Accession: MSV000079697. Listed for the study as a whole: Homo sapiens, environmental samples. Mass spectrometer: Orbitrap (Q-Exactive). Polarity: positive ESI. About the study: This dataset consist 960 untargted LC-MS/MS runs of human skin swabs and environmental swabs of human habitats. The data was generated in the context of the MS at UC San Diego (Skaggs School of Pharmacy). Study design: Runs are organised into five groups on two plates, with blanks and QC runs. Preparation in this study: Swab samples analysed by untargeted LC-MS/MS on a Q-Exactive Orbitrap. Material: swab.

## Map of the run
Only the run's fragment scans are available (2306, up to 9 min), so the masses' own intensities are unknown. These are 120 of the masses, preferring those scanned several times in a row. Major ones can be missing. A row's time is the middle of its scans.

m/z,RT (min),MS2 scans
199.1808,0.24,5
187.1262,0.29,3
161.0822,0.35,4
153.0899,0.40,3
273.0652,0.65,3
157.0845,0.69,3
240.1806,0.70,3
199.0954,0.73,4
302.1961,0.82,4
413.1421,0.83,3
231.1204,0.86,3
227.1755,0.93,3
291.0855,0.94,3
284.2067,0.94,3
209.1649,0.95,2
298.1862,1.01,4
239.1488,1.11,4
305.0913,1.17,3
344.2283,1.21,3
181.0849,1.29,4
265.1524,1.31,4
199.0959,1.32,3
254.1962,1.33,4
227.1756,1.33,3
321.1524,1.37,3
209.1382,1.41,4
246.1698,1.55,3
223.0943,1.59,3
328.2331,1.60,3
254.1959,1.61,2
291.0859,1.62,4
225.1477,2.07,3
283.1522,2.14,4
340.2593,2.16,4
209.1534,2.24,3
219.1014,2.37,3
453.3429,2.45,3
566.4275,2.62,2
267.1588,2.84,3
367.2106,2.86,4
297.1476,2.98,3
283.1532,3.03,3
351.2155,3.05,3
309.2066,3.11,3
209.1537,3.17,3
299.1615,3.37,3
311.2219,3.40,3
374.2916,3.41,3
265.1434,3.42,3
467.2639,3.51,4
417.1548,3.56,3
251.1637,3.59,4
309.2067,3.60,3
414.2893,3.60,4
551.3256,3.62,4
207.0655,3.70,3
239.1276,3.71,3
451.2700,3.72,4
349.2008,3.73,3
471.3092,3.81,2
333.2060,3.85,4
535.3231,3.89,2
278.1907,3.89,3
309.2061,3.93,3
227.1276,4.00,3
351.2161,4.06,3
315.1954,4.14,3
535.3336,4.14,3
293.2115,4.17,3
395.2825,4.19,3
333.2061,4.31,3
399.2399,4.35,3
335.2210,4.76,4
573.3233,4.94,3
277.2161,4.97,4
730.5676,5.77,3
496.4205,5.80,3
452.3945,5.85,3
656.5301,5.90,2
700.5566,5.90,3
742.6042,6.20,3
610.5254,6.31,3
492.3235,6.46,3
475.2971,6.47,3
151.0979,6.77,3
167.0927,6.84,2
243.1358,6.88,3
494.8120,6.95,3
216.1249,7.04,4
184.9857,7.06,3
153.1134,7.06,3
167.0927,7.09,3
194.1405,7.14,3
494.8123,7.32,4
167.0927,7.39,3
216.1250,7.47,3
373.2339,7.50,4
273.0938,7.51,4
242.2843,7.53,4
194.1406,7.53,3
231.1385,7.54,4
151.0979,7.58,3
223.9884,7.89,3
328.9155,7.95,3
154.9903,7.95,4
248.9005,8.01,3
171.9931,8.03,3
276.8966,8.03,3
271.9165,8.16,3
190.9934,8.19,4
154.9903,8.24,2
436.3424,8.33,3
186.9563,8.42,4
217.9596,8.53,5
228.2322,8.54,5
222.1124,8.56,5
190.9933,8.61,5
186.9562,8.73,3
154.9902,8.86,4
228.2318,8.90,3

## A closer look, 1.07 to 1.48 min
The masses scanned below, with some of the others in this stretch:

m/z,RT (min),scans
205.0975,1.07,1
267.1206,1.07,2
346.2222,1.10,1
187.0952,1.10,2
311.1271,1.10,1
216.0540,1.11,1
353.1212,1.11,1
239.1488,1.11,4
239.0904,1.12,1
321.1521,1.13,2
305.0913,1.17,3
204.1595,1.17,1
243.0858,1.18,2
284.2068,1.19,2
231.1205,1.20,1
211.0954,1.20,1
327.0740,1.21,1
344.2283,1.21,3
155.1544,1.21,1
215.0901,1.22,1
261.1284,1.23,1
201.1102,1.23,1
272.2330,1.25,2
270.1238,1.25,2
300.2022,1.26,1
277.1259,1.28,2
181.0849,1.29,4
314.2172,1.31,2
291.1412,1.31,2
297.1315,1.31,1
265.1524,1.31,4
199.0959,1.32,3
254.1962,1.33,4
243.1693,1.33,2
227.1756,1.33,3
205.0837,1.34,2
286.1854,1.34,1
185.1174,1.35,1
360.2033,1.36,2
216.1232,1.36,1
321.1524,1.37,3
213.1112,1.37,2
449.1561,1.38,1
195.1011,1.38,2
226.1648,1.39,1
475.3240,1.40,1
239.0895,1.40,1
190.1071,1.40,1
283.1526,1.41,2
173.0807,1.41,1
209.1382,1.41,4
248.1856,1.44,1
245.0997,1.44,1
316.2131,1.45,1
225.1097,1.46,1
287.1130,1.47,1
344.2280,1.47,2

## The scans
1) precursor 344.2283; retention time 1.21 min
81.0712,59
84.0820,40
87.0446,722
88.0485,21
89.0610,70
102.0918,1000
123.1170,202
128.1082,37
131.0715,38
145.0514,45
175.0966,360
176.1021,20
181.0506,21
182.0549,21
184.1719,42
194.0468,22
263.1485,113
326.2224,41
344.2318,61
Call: Ion formula probably C14H34NO8+. This scan alone may not settle the call.
Peaks:
  m/z 87.0446 C4H7O2+
  m/z 123.1170 C9H15+
  m/z 175.0966 C8H15O4+
  m/z 263.1485 C12H23O6+
  m/z 344.2318 precursor

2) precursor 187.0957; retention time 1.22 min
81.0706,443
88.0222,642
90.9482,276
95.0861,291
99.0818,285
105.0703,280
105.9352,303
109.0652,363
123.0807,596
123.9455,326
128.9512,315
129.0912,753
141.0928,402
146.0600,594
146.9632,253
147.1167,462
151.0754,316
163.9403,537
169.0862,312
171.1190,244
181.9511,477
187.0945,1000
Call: Neutral losses: H2O to 169.0862, 2 H2O to 151.0754, CH2O2 + H2O to 123.0807. By mass alone: 129.0912 C7H13O2+, 123.0807 C8H11O+, 109.0652 C7H9O+, 95.0861 C7H11+, 81.0706 C6H9+.

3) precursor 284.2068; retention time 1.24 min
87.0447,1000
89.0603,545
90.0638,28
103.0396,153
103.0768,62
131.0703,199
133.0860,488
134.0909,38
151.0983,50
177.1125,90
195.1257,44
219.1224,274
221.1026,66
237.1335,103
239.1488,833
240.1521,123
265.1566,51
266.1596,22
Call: Ion formula probably C12H30NO6+.
Peaks:
  m/z 87.0447 C4H7O2+
  m/z 89.0603 C4H9O2+
  m/z 103.0396 C4H7O3+
  m/z 131.0703 C6H11O3+
  m/z 239.1488 C10H23O6+ loss of C2H7N
Ranked candidates for C12H26O6 [M+NH4]+:
  3,6,9,12,15-Pentaoxaheptadecan-1-ol, CCOCCOCCOCCOCCOCCO (0.18)
  CCOC(COCCOCCOCCO)OCC (in silico) (0.03)
  other (0.79)

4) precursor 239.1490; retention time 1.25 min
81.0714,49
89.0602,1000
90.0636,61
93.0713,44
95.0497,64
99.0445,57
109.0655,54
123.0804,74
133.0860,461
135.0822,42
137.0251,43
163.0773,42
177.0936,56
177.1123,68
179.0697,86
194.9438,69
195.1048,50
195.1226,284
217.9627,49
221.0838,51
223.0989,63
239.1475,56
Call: [M+H]+ of C10H22O6; a weak lead is pentaethylene glycol, OCCOCCOCCOCCOCCO or something close to it.
Peaks:
  m/z 89.0602 C4H9O2+
  m/z 95.0497 C6H7O+
  m/z 99.0445 C5H7O2+
  m/z 109.0655 C7H9O+
  m/z 123.0804 C8H11O+
  m/z 177.1123 C8H17O4+ loss of C2H6O2
  m/z 195.1226 C8H19O5+ loss of C2H4O
  m/z 239.1475 precursor
Ranked candidates for C10H22O6 [M+H]+:
  pentaethylene glycol, OCCOCCOCCOCCOCCO (0.43)
  other (0.57)

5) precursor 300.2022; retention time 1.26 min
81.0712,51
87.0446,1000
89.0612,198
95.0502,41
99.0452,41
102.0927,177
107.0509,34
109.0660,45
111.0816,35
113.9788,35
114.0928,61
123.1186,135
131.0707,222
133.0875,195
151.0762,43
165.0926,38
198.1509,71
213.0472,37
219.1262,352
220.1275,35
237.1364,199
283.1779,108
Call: Composition C12H30NO7+; not identified further. This scan alone may not settle the call.

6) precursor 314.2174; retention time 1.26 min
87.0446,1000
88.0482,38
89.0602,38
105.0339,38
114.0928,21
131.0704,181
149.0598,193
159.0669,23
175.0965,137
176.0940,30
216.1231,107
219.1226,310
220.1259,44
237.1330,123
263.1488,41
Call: Ion formula probably C13H32NO7+. Another ion of the same compound would help confirm this.
Peaks:
  m/z 87.0446 C4H7O2+
  m/z 131.0704 C6H11O3+
  m/z 149.0598 C9H9O2+
  m/z 216.1231 C10H18NO4+
  m/z 219.1226 C10H19O5+
  m/z 237.1330 C10H21O6+

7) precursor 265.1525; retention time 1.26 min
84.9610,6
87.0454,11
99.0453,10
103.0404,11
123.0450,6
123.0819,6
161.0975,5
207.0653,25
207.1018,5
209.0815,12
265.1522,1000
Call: Composition C12H22N2NaO3+; not identified further. Another ion of the same compound would help confirm this.

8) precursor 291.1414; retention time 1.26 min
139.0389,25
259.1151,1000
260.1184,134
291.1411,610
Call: Ion formula probably C11H24NaO7+. Another ion of the same compound would help confirm this.
Peaks:
  m/z 259.1151 C10H20NaO6+ loss of CH4O
  m/z 291.1411 precursor

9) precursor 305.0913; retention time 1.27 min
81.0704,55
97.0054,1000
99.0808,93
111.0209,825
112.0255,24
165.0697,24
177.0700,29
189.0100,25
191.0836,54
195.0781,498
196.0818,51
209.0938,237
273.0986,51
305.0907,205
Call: Ion formula probably C9H23O7P2+. Likely class: Organic phosphonic acids and derivatives.
Peaks:
  m/z 81.0704 C6H9+
  m/z 97.0054 CH6O3P+
  m/z 99.0808 C6H11O+
  m/z 111.0209 C2H8O3P+
  m/z 191.0836 C8H16O3P+
  m/z 195.0781 C7H16O4P+
  m/z 209.0938 C8H18O4P+ loss of CH5O3P
  m/z 305.0907 precursor

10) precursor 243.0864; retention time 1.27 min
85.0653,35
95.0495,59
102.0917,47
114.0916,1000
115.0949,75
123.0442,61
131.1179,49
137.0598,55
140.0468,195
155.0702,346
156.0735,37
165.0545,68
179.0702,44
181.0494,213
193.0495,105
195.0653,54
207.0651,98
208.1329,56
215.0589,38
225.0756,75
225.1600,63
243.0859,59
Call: Composition C11H15O6+; not identified further. Much of the strong signal is not assigned to this ion.

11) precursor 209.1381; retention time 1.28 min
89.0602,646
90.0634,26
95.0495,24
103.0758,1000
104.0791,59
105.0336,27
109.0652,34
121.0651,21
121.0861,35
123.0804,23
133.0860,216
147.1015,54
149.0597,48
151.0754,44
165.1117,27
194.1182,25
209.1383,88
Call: Likely COCCOCCOCCOCCO (C9H20O5, [M+H]+). Likely class: Organooxygen compounds.
Peaks:
  m/z 89.0602 C4H9O2+
  m/z 103.0758 C5H11O2+ from *CCOCCOC
  m/z 147.1015 C7H15O3+ from *CCOCCOCCOC
  m/z 209.1383 precursor
Ranked candidates for C9H20O5 [M+H]+:
  COCCOCCOCCOCCO (0.81)
  other (0.19)

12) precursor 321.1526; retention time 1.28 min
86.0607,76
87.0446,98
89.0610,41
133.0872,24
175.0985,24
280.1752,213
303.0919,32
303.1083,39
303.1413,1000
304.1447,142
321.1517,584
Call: Neutral losses: H2O to 303.1413. By mass alone: 87.0446 C4H7O2+, 86.0607 C4H8NO+.

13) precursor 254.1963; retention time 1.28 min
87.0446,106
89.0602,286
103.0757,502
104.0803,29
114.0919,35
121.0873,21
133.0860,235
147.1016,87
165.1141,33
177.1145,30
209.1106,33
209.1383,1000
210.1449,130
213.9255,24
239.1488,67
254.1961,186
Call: Ion C11H28NO5+, likely [M+NH4]+ of C11H24O5; structure open. Likely class: Organooxygen compounds.
Peaks:
  m/z 87.0446 C4H7O2+
  m/z 89.0602 C4H9O2+
  m/z 103.0757 C5H11O2+
  m/z 209.1383 C9H21O5+ loss of C2H7N
  m/z 254.1961 precursor
Ranked candidates for C11H24O5 [M+NH4]+:
  1-[2-[2-(2-ethoxyethoxy)ethoxy]ethoxy]-2-methoxyethane, CCOCCOCCOCCOCCOC (0.21)
  other (0.79)

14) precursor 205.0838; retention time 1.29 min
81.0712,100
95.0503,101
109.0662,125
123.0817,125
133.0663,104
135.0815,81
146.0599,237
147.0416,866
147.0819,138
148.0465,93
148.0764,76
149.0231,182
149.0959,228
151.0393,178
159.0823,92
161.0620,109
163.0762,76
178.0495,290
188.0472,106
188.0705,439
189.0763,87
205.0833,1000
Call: Ion formula probably C10H14NaO3+. This scan alone may not settle the call.

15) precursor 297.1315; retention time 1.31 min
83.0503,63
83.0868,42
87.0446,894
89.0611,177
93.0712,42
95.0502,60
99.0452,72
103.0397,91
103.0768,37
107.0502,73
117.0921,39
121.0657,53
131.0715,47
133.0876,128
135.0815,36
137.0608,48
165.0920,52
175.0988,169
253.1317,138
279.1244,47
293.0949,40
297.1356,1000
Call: By mass alone: 121.0657 C8H9O+, 103.0397 C4H7O3+, 87.0446 C4H7O2+.

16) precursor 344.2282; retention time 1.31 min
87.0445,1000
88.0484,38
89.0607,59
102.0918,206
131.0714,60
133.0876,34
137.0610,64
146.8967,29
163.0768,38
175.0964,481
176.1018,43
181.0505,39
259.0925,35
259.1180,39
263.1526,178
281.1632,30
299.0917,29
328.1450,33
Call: Composition C14H34NO8+; not identified further. This scan alone may not settle the call.
Peaks:
  m/z 87.0445 C4H7O2+
  m/z 89.0607 C4H9O2+
  m/z 131.0714 C6H11O3+
  m/z 175.0964 C8H15O4+

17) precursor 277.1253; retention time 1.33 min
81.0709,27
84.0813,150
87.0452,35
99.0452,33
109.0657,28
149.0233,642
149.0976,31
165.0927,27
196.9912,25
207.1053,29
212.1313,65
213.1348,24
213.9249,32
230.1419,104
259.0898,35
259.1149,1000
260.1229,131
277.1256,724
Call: Neutral losses: H2O to 259.1149.

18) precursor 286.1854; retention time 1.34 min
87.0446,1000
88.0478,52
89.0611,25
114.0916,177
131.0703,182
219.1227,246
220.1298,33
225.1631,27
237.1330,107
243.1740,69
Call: Ion C11H28NO7+, likely [M+NH4]+ of C11H24O7; structure open.
Peaks:
  m/z 87.0446 C4H7O2+
  m/z 131.0703 C6H11O3+
  m/z 219.1227 C10H19O5+
  m/z 237.1330 C10H21O6+
Ranked candidates for C11H24O7 [M+NH4]+:
  COC(O)COCCOCCOCCOCCO (0.15)
  other (0.85)

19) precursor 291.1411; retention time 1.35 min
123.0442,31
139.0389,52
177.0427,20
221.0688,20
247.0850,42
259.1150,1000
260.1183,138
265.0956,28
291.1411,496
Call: Appears at about the same time as scan 18, and together they fit one molecule, C11H24O7, as [M+NH4]+ there and [M+Na]+ here. That would make the ion C11H24NaO7+.
Peaks:
  m/z 139.0389 C7H7O3+
  m/z 259.1150 C10H20NaO6+ loss of CH4O
  m/z 291.1411 precursor

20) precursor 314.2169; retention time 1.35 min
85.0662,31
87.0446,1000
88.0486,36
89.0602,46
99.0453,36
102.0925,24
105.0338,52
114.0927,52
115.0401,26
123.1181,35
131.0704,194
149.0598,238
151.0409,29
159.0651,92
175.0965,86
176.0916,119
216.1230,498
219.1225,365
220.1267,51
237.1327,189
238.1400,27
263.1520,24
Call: Ion formula probably C13H32NO7+. Another ion of the same compound would help confirm this.
Peaks:
  m/z 87.0446 C4H7O2+
  m/z 89.0602 C4H9O2+
  m/z 105.0338 C7H5O+
  m/z 131.0704 C6H11O3+
  m/z 149.0598 C9H9O2+
  m/z 159.0651 C7H11O4+
  m/z 216.1230 C10H18NO4+
  m/z 219.1225 C10H19O5+
  m/z 237.1327 C10H21O6+

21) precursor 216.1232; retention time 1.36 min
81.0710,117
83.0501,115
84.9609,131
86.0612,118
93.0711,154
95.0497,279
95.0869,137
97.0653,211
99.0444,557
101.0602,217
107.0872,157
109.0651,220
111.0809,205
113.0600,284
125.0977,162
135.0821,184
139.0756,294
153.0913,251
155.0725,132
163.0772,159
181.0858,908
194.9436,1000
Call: Ion C10H18NO4+, likely [M+NH4]+ of C10H14O4; structure open.
Peaks:
  m/z 83.0501 C5H7O+
  m/z 95.0497 C6H7O+
  m/z 97.0653 C6H9O+
  m/z 99.0444 C5H7O2+
  m/z 101.0602 C5H9O2+
  m/z 109.0651 C7H9O+
  m/z 111.0809 C7H11O+
  m/z 113.0600 C6H9O2+
  m/z 139.0756 C8H11O2+ loss of C2H7NO2
  m/z 153.0913 C9H13O2+ loss of CH5NO2
  m/z 181.0858 C10H13O3+ loss of H2O + NH3
Ranked candidates for C10H14O4 [M+NH4]+:
  1-(2-methyl-5-oxooxolan-2-yl)pentane-1,4-dione, CC(=O)CCC(=O)C1(C)CCC(=O)O1 (0.11)
  CC1C2OC3(C)CC(=O)C1CC3(O)O2 (0.05)
  other (0.84)

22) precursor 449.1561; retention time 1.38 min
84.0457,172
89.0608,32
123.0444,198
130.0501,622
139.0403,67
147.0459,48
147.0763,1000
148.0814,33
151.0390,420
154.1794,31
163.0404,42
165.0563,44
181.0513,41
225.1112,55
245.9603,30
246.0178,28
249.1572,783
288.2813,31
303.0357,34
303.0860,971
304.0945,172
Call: Ion C21H25N2O9+, likely [M+H]+ of C21H24N2O9; structure open.
Peaks:
  m/z 123.0444 C7H7O2+
  m/z 130.0501 C5H8NO3+
  m/z 147.0763 C5H11N2O3+
  m/z 151.0390 C8H7O3+
  m/z 225.1112 C12H17O4+
  m/z 303.0860 C16H15O6+
  m/z 304.0945 C16H16O6+•
Ranked candidates for C21H24N2O9 [M+H]+:
  NC(=O)CCC(NCc1c(O)cc(O)c2c1OC(c1ccc(O)c(O)c1)C(O)C2)C(=O)O (in silico) (0.15)
  other (0.85)

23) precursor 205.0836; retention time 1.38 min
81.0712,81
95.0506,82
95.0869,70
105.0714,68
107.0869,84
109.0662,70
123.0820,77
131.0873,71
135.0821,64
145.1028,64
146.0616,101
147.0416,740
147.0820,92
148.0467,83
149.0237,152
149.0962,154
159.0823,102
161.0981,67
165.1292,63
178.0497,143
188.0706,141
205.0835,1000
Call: Composition C10H14NaO3+; not identified further. This scan alone may not settle the call.

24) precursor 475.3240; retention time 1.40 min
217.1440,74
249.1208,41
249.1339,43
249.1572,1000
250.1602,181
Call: Not annotated.

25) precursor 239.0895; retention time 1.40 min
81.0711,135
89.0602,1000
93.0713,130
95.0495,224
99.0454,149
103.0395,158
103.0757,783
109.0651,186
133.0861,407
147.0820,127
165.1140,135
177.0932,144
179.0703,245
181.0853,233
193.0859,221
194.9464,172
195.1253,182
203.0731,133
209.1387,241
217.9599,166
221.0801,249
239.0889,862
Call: Composition C10H16NaO5+; not identified further. This scan alone may not settle the call.

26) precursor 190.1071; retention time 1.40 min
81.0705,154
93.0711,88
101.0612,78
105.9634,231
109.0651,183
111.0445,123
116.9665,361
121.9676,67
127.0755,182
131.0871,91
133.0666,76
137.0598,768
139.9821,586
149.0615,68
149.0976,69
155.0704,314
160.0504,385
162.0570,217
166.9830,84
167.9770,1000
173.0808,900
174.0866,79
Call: Ion C8H16NO4+, likely [M+NH4]+ of C8H12O4; structure open.

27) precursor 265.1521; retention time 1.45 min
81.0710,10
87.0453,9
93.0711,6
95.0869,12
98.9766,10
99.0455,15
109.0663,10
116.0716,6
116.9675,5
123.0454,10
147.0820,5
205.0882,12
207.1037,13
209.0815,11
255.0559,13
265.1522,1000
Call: Composition C12H22N2NaO3+; not identified further. Another ion of the same compound would help confirm this.

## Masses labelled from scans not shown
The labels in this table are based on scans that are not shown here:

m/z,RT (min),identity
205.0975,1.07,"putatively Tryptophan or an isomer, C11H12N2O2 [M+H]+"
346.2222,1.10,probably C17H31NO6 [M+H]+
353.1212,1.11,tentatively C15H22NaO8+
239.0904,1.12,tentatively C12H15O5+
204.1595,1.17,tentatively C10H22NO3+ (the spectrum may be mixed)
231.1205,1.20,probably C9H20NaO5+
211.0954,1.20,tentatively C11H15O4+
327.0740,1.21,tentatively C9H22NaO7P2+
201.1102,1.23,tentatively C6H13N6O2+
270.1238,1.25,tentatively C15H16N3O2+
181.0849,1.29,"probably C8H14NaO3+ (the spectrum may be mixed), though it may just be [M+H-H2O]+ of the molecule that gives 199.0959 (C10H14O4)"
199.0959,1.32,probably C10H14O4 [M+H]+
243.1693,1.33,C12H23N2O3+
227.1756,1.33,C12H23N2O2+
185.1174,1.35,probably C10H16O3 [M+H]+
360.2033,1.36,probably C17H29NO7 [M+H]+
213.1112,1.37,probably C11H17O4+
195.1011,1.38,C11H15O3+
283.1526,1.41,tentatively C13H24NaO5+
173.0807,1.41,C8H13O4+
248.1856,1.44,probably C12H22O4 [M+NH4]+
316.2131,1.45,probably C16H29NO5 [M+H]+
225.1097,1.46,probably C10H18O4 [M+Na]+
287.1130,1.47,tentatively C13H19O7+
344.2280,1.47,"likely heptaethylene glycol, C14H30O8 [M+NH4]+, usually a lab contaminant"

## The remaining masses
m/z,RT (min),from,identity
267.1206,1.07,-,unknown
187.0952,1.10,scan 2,unknown
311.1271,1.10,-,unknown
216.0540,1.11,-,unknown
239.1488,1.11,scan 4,"tentatively pentaethylene glycol or an isomer, C10H22O6 [M+H]+, usually a lab contaminant"
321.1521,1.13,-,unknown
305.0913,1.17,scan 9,tentatively C9H23O7P2+
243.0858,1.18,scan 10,probably C11H15O6+ (the spectrum may be mixed)
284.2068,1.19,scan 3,tentatively C12H30NO6+
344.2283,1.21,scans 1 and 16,"tentatively C14H34NO8+, in a PEG-type series, so probably a contaminant"
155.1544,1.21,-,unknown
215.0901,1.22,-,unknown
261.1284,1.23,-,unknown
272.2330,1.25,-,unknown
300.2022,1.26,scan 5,"probably C12H30NO7+, in a PEG-type series, so probably a contaminant"
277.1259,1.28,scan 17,unknown
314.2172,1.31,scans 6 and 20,tentatively C13H32NO7+
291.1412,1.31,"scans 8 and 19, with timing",probably [M+Na]+ of the molecule that gives 286.1854 (C11H24O7)
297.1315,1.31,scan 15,unknown
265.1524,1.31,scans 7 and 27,probably C12H22N2NaO3+
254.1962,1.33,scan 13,probably C11H24O5 [M+NH4]+
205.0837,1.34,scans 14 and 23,tentatively C10H14NaO3+
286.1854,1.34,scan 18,probably C11H24O7 [M+NH4]+
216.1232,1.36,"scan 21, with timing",probably [M+NH4]+ of the molecule that gives 199.0959 (C10H14O4)
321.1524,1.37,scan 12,unknown
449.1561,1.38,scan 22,probably C21H24N2O9 [M+H]+
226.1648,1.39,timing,"probably [M+NH4]+ of the molecule that gives 209.1382 (likely COCCOCCOCCOCCO), usually a lab contaminant"
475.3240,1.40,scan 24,unknown
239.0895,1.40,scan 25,probably C10H16NaO5+
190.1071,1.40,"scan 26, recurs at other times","probably C8H12O4 [M+NH4]+ (perhaps background, or a peak's tail)"
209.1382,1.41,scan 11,"likely COCCOCCOCCOCCO, C9H20O5 [M+H]+, usually a lab contaminant"
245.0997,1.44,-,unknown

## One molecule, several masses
- At 1.32 min, 2 masses probably come from one molecule, C10H14O4: 199.0959 [M+H]+ and 216.1232 [M+NH4]+.
- At 1.34 min, 2 masses probably come from one molecule, C11H24O7: 286.1854 [M+NH4]+ and 291.1412 [M+Na]+.
- At 1.41 min, 2 masses probably come from one molecule, likely COCCOCCOCCOCCO (C9H20O5), usually a lab contaminant: 209.1382 [M+H]+ and 226.1648 [M+NH4]+.